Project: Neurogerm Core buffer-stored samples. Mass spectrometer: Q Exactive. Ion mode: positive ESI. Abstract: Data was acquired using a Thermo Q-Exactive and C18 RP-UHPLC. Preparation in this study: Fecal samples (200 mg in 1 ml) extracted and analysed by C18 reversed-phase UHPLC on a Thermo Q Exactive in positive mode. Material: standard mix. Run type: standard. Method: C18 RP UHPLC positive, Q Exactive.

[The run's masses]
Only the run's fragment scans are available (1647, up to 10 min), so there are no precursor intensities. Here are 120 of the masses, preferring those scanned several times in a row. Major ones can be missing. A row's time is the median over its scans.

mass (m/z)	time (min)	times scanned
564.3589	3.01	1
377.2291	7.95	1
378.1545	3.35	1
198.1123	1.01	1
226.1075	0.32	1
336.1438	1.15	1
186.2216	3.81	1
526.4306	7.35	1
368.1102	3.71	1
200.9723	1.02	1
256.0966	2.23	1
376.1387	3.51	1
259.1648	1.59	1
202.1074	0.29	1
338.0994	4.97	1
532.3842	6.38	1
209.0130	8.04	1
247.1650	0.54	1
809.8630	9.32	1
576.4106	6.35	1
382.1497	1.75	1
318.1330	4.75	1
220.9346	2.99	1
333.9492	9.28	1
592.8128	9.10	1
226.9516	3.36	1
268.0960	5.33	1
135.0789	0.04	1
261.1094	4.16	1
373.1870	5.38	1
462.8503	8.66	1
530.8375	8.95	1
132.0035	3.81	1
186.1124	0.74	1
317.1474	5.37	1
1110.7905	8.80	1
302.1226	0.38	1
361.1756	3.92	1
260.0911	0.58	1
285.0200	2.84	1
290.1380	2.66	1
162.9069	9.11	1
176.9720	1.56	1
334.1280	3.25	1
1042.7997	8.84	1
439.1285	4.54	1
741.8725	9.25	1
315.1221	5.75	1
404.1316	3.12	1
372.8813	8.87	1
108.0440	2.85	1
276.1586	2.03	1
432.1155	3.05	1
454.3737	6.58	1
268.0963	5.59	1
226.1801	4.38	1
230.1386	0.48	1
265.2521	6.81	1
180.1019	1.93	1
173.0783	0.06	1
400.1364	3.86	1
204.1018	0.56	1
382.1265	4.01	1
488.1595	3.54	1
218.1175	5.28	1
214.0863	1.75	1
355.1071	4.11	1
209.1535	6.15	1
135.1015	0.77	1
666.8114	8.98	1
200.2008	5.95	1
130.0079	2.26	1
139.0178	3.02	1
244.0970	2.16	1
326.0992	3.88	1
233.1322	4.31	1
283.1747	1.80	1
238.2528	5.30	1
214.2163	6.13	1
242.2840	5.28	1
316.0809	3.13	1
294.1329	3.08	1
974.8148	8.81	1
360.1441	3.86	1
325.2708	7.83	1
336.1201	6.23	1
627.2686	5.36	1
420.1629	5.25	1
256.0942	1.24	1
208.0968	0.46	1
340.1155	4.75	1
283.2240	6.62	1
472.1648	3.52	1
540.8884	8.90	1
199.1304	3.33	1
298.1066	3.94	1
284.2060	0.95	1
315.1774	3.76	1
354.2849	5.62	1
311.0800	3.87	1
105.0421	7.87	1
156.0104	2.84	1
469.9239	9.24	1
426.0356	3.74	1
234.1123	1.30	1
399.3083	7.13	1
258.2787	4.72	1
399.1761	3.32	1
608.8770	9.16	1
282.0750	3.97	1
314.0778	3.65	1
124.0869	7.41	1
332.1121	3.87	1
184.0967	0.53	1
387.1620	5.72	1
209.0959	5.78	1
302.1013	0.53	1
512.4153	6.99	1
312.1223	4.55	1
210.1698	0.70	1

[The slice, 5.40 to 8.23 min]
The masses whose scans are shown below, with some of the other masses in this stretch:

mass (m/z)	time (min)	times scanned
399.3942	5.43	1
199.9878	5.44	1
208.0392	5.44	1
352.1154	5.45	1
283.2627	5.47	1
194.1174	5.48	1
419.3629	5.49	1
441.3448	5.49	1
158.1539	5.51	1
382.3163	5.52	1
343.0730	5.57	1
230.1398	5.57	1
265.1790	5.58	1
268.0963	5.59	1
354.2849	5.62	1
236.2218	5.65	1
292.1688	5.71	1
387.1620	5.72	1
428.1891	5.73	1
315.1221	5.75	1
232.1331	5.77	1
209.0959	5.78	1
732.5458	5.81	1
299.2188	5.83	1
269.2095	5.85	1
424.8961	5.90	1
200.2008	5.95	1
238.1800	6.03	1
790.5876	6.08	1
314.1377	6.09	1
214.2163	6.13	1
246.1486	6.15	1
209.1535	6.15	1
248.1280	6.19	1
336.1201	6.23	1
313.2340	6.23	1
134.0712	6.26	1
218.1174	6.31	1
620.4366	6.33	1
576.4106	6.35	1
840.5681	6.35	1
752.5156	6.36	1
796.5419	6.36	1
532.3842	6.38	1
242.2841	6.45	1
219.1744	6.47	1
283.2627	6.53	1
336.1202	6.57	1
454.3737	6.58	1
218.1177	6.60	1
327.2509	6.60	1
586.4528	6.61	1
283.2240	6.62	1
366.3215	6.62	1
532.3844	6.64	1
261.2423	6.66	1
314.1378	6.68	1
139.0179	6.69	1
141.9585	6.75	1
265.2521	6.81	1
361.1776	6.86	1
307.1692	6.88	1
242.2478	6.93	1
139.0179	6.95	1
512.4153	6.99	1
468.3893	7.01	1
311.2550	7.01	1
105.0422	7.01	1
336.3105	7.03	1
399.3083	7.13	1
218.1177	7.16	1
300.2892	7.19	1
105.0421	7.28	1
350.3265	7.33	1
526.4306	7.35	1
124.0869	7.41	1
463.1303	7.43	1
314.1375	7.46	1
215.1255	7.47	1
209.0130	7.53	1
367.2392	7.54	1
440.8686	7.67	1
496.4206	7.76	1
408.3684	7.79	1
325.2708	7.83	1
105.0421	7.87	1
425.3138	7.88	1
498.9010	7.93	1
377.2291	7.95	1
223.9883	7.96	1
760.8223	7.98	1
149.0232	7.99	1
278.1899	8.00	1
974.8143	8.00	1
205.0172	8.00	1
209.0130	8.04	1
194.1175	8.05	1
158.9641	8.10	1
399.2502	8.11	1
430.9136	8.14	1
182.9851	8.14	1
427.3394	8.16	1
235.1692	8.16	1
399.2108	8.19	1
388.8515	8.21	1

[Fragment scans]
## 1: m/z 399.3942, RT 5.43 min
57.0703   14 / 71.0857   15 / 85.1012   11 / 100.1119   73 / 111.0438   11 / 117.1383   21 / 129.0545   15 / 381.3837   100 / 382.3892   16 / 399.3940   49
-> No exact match. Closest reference: 3-hydroxyoctadecanoyl amylamine, CCCCCCCCCCCCCCCC(O)CC(=O)NCCCCC ([M+H]+ 370.3680), shifted by +29.0265 (+CH3N). 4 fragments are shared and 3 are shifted. That gives C24H50N2O2 ([M+H]+). The scaffold is a hypothesis.

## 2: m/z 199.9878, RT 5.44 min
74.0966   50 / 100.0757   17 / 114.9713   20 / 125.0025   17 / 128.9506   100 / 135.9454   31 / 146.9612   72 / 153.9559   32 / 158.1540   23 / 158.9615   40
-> Reads as iron adduct ion (FeC5H8N2O3+).

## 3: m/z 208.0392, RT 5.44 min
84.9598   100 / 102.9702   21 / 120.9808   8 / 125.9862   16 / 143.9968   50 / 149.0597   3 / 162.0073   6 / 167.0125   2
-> Reads as calcium adduct ion (CaC7H10N3O2+).

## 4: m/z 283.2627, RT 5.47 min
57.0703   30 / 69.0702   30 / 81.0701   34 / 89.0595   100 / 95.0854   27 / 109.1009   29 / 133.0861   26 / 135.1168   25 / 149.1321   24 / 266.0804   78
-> Fragments: 81.0701 C6H9+, 69.0702 C5H9+, 57.0703 C4H9+. Ion C18H35O2+, likely [M+H]+ of C18H34O2; structure open.

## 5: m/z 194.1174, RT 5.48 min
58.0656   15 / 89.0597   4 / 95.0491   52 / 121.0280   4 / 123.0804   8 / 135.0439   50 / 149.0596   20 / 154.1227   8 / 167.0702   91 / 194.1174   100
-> Precursor loses C2H7N to 149.0596, C3H9N to 135.0439. Fragments: 149.0596 C9H9O2+, 135.0439 C8H7O2+, 123.0804 C8H11O+, 121.0280 C7H5O2+, 95.0491 C6H7O+, 58.0656 C3H8N+. Ion C11H16NO2+, likely [M+H]+ of C11H15NO2; structure open.

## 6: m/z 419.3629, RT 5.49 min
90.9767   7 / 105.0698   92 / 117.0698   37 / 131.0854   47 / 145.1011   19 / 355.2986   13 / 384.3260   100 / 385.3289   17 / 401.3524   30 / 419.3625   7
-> Assigned product ions: 384.3260 C26H42NO+, 105.0698 C8H9+. Ion C26H47N2O2+, likely [M+H]+ of C26H46N2O2; structure open.

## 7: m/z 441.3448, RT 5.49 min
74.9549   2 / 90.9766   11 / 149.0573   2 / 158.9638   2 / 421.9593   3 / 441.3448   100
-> Appears at about the same time as scan 6, and together they fit one molecule, C26H46N2O2, as [M+H]+ there and [M+Na]+ here. So this ion is probably C26H46N2NaO2+.

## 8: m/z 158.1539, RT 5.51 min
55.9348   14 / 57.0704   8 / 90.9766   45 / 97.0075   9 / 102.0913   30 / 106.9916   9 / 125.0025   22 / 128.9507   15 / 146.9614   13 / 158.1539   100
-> Precursor loses C4H8 to 102.0913. Fragments: 102.0913 C5H12NO+, 57.0704 C4H9+. Ion C9H20NO+, likely [M+H]+ of C9H19NO; structure open.

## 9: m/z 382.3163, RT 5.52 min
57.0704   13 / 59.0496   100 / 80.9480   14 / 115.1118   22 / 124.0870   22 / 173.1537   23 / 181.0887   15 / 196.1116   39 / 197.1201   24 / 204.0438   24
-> Ion C19H44NO6+, likely [M+NH4]+ of C19H40O6; structure open. Class: Organooxygen compounds. A better scan would help confirm this.
Structure candidates for C19H40O6 [M+NH4]+, most likely first:
  5,8,11,14-tetramethyl-4,7,10,13,16-pentaoxaicosan-2-ol, CCCCOCC(C)OCC(C)OCC(C)OCC(C)OCC(C)O 0.19
  CCCCOC(C)COC(C)COC(C)COC(C)COC(C)CO 0.09
  CC(C)COC(C)COC(C)COC(C)COC(C)COC(C)CO 0.05
  something else 0.67

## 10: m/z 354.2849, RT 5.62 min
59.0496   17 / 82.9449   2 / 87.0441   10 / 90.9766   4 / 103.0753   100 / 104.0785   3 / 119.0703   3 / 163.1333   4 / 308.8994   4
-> Ion C17H40NO6+, likely [M+NH4]+ of C17H36O6; structure open. Class: Organooxygen compounds.
Structure candidates for C17H36O6 [M+NH4]+, most likely first:
  CCCCOCCOCCOCOCCOCCOCCCC 0.33
  something else 0.67

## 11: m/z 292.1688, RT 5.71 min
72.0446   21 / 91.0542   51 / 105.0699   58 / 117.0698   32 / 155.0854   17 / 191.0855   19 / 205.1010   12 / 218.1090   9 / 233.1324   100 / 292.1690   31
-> Ion C20H22NO+, likely [M+H]+ of C20H21NO; structure open. Class: Dibenzocycloheptenes.

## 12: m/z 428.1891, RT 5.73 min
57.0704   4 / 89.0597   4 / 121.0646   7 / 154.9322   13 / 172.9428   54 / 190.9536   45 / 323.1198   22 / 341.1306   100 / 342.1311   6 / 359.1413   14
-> Best ion formula, uncertain: C20H30NO9+. The call may need more than this one scan. Some main peaks are unassigned, so the spectrum may be mixed.

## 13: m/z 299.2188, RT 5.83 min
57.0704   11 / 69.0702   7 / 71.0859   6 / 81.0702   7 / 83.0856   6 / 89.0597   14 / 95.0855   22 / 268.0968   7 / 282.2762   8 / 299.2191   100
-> Candidate ion formulas, none certain: C15H32NaO4+ 0.11. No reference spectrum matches.

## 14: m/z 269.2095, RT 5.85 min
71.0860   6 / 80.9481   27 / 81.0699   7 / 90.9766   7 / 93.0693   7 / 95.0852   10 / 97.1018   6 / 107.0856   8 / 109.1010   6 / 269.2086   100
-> No formula scored well. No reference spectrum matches.

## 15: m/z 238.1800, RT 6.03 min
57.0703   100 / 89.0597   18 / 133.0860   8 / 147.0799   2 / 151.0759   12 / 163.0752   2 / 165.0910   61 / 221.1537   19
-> Peaks explained: 221.1537 C14H21O2+, 165.0910 C10H13O2+, 57.0703 C4H9+. Ion formula C14H24NO2+; adduct and structure open.

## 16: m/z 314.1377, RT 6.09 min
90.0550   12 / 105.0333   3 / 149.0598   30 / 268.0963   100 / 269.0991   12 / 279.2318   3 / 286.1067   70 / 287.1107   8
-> Coumarin 314, CCOC(=O)c1cc2cc3c4c(c2oc1=O)CCCN4CCC3; C18H19NO4, [M+H]+. No standard was run. Class: Coumarins and derivatives.
Structure candidates for C18H19NO4 [M+H]+, most likely first:
  Coumarin 314, CCOC(=O)c1cc2cc3c4c(c2oc1=O)CCCN4CCC3 0.95
  something else 0.05

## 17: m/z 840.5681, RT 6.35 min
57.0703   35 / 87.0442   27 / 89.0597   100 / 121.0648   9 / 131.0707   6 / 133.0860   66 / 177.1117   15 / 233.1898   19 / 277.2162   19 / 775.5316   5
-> Ion C42H82NO15+, likely [M+NH4]+ of C42H78O15; structure open. Class: Benzene and substituted derivatives.
Structure candidates for C42H78O15 [M+NH4]+, most likely first:
  Triton X-100.14, CC(C)(C)CC(C)(C)c1ccc(OCCOCCOCCOCCOCCOCCOCCOCCOCCOCCOCCOCCOCCOCCO)cc1 0.56
  CCCCCCCCc1ccc(OCCOCCOCCOCCOCCOCCOCCOCCOCCOCCOCCOCCOCCOCCO)cc1 0.03
  something else 0.41

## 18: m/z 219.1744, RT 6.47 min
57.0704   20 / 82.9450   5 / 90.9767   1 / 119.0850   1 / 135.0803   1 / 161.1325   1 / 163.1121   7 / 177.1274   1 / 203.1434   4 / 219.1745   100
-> Ion C15H23O+, likely [M+H]+ of C15H22O; structure open.
Structure candidates, most likely first:
  3,5-Di-tert-butylbenzaldehyde, CC(C)(C)c1cc(C=O)cc(C(C)(C)C)c1 as [M+H]+ 0.37
  3,5-Di-tert-butyl-4-hydroxybenzyl alcohol, CC(C)(C)c1cc(CO)cc(C(C)(C)C)c1O as [M+H-H2O]+ 0.05
  something else 0.58

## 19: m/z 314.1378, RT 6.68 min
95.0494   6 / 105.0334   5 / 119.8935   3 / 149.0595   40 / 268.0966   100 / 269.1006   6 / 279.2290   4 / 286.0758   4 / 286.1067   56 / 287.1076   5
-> Peaks explained: 286.1067 C16H16NO4+, 268.0966 C16H14NO3+, 149.0595 C9H9O2+, 105.0334 C7H5O+, 95.0494 C6H7O+. Coumarin 314, CCOC(=O)c1cc2cc3c4c(c2oc1=O)CCCN4CCC3; C18H19NO4, [M+H]+. No standard was run. Class: Coumarins and derivatives.
Structure candidates for C18H19NO4 [M+H]+, most likely first:
  Coumarin 314, CCOC(=O)c1cc2cc3c4c(c2oc1=O)CCCN4CCC3 0.95
  something else 0.05

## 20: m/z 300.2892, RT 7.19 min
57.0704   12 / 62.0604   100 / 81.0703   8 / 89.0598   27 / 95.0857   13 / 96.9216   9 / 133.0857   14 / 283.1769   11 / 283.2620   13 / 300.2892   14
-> Fragments: 283.2620 C18H35O2+, 95.0857 C7H11+, 81.0703 C6H9+, 62.0604 C2H8NO+, 57.0704 C4H9+. Fragments are those of a N-acylethanolamine. Mass fits NAE 16:0, C18H37NO2, as [M+H]+.

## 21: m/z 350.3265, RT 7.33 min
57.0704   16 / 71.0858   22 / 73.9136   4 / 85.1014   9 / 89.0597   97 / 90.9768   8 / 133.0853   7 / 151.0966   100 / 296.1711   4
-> Ion C19H44NO4+, likely [M+NH4]+ of C19H40O4; structure open. Class: Organooxygen compounds.
Structure candidates for C19H40O4 [M+NH4]+, most likely first:
  2-[2-(2-tridecoxyethoxy)ethoxy]ethanol, CCCCCCCCCCCCCOCCOCCOCCO 0.50
  2-[2-(2-tridecan-2-yloxyethoxy)ethoxy]ethanol, CCCCCCCCCCCC(C)OCCOCCOCCO 0.09
  something else 0.41

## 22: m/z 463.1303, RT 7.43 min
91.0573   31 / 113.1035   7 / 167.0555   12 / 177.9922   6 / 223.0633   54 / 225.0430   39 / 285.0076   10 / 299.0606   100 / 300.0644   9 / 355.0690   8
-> Likely siloxane background ion.

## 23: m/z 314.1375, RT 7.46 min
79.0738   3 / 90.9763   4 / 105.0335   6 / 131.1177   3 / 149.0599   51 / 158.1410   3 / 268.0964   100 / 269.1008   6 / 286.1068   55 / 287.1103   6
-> Ion formula C18H20NO4+; adduct and structure open. Class: Coumarins and derivatives.

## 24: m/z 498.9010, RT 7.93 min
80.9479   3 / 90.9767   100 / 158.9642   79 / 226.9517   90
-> Likely salt cluster ion.

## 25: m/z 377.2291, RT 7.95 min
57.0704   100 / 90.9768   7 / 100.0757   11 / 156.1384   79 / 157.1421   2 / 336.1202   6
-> No formula scored well. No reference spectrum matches.

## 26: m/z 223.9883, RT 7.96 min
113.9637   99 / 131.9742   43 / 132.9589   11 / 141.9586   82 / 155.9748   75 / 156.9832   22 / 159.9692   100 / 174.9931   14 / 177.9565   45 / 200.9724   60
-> Likely inorganic or metal-containing ion.

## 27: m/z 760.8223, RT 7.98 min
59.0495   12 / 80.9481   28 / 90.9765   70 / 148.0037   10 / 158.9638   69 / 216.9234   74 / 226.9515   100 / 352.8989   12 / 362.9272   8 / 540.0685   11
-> Reads as salt cluster ion (C10H10O20ClNa12+).

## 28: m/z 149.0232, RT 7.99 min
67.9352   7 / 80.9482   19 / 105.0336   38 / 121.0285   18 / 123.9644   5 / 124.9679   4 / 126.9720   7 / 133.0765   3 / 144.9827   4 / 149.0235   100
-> Precursor loses CO to 121.0285, CO2 to 105.0336. Best ion formula, uncertain: C8H5O3+.

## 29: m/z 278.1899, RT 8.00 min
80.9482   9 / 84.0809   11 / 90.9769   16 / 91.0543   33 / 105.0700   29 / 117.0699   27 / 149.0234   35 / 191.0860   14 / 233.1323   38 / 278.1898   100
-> Peaks explained: 233.1323 C18H17+, 105.0700 C8H9+, 91.0543 C7H7+. Ion formula C20H24N+; adduct and structure open. Class: Dibenzocycloheptenes.

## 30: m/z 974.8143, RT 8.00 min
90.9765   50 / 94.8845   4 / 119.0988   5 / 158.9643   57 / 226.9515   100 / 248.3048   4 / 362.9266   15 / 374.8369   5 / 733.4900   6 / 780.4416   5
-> Likely salt cluster ion.

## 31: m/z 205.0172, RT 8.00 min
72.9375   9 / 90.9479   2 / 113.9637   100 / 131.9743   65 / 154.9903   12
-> Likely inorganic or metal-containing ion.

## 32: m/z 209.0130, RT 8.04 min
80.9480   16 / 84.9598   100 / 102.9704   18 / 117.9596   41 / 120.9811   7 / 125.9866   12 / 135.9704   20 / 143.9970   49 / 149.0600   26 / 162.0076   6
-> Likely inorganic or metal-containing ion.

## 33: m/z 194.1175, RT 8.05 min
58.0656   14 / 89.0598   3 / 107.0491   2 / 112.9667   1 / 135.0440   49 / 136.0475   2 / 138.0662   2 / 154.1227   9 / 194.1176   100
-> Precursor loses C3H9N to 135.0440. [M]+ of C11H16NO2; best candidate, uncertain: (4-carboxyphenyl)methyl-trimethylazanium, C[N+](C)(C)Cc1ccc(C(=O)O)cc1.
Structure candidates for C11H16NO2 [M]+, most likely first:
  (4-carboxyphenyl)methyl-trimethylazanium, C[N+](C)(C)Cc1ccc(C(=O)O)cc1 0.57
  (3-carboxyphenyl)methyl-trimethylazanium, C[N+](C)(C)Cc1cccc(C(=O)O)c1 0.06
  something else 0.37

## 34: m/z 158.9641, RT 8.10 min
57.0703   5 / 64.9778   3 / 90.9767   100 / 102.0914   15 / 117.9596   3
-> Likely salt cluster ion.

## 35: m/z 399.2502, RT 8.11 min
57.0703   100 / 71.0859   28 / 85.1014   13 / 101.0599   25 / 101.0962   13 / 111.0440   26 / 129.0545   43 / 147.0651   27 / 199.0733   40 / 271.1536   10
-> Likely Tri(butoxyethyl)phosphate, CCCCOCCOP(=O)(OCCOCCCC)OCCOCCCC (C18H39O7P, [M+H]+). Class: Organic phosphoric acids and derivatives. A better scan would help confirm this.
Structure candidates for C18H39O7P [M+H]+, most likely first:
  Tri(butoxyethyl)phosphate, CCCCOCCOP(=O)(OCCOCCCC)OCCOCCCC 0.90
  something else 0.10

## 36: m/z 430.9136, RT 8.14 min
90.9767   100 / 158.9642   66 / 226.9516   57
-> Likely salt cluster ion.

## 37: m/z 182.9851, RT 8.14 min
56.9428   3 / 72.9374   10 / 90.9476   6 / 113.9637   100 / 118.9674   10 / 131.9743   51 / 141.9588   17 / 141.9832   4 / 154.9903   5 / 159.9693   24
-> Likely inorganic or metal-containing ion.

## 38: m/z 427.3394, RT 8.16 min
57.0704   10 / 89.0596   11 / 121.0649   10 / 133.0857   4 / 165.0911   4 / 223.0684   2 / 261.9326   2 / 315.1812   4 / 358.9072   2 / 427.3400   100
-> Candidate ion formulas, none certain: C25H47O5+ 0.35. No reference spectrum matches.

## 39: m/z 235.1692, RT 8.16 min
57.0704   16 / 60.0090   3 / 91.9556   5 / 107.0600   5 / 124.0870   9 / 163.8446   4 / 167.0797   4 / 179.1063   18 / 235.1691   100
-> Precursor loses C4H8 to 179.1063. Likely 3,5-Ditert-butyl-4-hydroxybenzaldehyde, CC(C)(C)c1cc(C=O)cc(C(C)(C)C)c1O (C15H22O2, [M+H]+).
Structure candidates for C15H22O2 [M+H]+, most likely first:
  3,5-Ditert-butyl-4-hydroxybenzaldehyde, CC(C)(C)c1cc(C=O)cc(C(C)(C)C)c1O 0.72
  3,5-Di-tert-butylsalicylaldehyde, CC(C)(C)c1cc(C=O)c(O)c(C(C)(C)C)c1 0.08
  something else 0.20

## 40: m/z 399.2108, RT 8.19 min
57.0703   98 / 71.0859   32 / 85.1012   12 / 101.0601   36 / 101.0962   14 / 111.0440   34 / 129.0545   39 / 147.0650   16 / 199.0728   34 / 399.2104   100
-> No formula scored well. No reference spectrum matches.

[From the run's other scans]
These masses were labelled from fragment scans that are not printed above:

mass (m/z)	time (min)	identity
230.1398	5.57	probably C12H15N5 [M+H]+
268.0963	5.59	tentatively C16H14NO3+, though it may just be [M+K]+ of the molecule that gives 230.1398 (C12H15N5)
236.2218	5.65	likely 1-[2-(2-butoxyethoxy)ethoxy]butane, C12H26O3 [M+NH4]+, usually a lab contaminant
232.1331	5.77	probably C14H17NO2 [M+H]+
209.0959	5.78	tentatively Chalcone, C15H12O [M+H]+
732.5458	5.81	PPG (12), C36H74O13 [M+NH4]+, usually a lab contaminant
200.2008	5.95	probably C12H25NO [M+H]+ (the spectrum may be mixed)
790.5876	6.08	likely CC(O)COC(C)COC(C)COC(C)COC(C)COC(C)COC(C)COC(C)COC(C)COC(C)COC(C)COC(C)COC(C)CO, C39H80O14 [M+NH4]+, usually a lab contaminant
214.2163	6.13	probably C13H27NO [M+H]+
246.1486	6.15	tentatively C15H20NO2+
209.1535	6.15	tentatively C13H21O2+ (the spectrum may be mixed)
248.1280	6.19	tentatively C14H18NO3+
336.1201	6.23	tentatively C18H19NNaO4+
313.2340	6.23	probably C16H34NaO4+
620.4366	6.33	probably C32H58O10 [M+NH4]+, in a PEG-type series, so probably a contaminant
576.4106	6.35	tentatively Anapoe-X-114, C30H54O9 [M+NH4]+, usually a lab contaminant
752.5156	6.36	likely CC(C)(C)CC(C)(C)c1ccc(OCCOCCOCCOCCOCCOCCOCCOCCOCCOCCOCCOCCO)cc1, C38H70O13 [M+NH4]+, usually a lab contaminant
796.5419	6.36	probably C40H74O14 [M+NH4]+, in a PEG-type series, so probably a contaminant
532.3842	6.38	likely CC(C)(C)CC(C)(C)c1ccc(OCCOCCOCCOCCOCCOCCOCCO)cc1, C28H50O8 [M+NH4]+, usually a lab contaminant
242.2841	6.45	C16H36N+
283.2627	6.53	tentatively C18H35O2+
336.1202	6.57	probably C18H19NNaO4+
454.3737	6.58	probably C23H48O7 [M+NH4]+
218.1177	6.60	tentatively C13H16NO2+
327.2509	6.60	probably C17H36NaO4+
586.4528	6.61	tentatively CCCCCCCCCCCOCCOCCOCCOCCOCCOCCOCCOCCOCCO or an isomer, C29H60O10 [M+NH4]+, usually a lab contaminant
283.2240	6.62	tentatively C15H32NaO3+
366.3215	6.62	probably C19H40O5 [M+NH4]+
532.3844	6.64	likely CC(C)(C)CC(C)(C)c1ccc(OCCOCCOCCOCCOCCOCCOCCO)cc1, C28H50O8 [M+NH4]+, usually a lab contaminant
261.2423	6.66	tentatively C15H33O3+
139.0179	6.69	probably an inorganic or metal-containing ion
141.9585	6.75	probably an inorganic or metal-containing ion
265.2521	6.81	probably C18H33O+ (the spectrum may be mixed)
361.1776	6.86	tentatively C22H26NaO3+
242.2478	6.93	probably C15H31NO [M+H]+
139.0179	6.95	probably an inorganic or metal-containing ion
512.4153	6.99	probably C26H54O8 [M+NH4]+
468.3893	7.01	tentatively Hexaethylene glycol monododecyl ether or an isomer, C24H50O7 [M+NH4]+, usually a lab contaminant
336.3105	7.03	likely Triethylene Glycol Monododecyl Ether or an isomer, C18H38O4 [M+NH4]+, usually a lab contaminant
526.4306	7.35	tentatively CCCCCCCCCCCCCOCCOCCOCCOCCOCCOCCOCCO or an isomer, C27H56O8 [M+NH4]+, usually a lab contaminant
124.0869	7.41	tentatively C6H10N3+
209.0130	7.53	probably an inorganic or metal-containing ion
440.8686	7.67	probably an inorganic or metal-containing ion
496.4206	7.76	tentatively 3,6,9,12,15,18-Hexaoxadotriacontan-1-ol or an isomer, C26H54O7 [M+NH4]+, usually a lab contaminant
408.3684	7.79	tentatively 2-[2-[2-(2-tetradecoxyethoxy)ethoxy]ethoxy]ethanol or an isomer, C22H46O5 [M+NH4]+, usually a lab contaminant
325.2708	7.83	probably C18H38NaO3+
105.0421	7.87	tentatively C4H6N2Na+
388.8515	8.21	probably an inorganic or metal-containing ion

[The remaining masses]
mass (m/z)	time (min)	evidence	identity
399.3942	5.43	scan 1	probably C24H50N2O2 [M+H]+
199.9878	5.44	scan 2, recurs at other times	probably an iron adduct ion (perhaps background, or a peak's tail)
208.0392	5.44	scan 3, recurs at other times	probably a calcium adduct ion (perhaps background, or a peak's tail)
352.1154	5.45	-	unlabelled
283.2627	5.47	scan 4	probably C18H34O2 [M+H]+
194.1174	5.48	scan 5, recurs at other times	probably C11H15NO2 [M+H]+ (perhaps background, or a peak's tail)
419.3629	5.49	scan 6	probably C26H46N2O2 [M+H]+
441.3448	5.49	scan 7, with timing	probably [M+Na]+ of the molecule that gives 419.3629 (C26H46N2O2)
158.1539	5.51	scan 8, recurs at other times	probably C9H19NO [M+H]+ (perhaps background, or a peak's tail)
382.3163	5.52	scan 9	probably C19H40O6 [M+NH4]+
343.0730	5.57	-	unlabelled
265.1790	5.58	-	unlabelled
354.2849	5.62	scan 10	probably C17H36O6 [M+NH4]+
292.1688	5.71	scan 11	probably C20H21NO [M+H]+
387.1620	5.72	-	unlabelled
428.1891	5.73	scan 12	tentatively C20H30NO9+ (the spectrum may be mixed)
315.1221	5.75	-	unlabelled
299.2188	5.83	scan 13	unlabelled
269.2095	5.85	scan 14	unlabelled
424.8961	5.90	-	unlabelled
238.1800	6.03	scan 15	C14H24NO2+
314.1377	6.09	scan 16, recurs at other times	Coumarin 314, C18H19NO4 [M+H]+, usually a lab contaminant (perhaps background, or a peak's tail)
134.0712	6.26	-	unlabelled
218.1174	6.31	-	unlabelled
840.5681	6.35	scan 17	probably C42H78O15 [M+NH4]+, in a PEG-type series, so probably a contaminant
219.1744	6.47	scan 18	probably C15H22O [M+H]+
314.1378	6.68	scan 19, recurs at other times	Coumarin 314, C18H19NO4 [M+H]+, usually a lab contaminant (perhaps background, or a peak's tail)
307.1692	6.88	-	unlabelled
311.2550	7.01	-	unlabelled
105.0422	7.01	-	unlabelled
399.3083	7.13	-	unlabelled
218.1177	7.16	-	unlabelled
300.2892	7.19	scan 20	NAE 16:0, C18H37NO2 [M+H]+
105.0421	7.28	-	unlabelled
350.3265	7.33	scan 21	probably C19H40O4 [M+NH4]+
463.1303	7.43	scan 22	probably a siloxane background ion
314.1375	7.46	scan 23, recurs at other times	C18H20NO4+ (perhaps background, or a peak's tail)
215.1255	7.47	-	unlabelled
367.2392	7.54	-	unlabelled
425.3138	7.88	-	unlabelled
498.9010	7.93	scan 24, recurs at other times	probably a salt cluster ion (perhaps background, or a peak's tail)
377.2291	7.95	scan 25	unlabelled
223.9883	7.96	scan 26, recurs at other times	probably an inorganic or metal-containing ion (perhaps background, or a peak's tail)
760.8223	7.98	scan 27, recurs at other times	probably a salt cluster ion (perhaps background, or a peak's tail)
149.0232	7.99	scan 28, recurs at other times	tentatively C8H5O3+ (perhaps background, or a peak's tail)
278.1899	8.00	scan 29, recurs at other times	C20H24N+ (perhaps background, or a peak's tail)
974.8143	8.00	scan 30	probably a salt cluster ion
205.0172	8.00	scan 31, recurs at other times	probably an inorganic or metal-containing ion (perhaps background, or a peak's tail)
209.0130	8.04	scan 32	probably an inorganic or metal-containing ion
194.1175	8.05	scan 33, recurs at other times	tentatively (4-carboxyphenyl)methyl-trimethylazanium, C11H16NO2 [M]+, usually a lab contaminant (perhaps background, or a peak's tail)
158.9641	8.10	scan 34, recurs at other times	probably a salt cluster ion (perhaps background, or a peak's tail)
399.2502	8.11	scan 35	likely Tri(butoxyethyl)phosphate, C18H39O7P [M+H]+, usually a lab contaminant
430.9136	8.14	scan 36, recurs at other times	probably a salt cluster ion (perhaps background, or a peak's tail)
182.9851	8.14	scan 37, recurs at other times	probably an inorganic or metal-containing ion (perhaps background, or a peak's tail)
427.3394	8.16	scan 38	unlabelled
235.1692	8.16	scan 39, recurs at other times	likely 3,5-Ditert-butyl-4-hydroxybenzaldehyde, C15H22O2 [M+H]+, usually a lab contaminant (perhaps background, or a peak's tail)
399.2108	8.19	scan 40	unlabelled

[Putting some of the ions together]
- At 5.49 min, 2 masses probably come from one molecule, C26H46N2O2: 419.3629 [M+H]+ and 441.3448 [M+Na]+.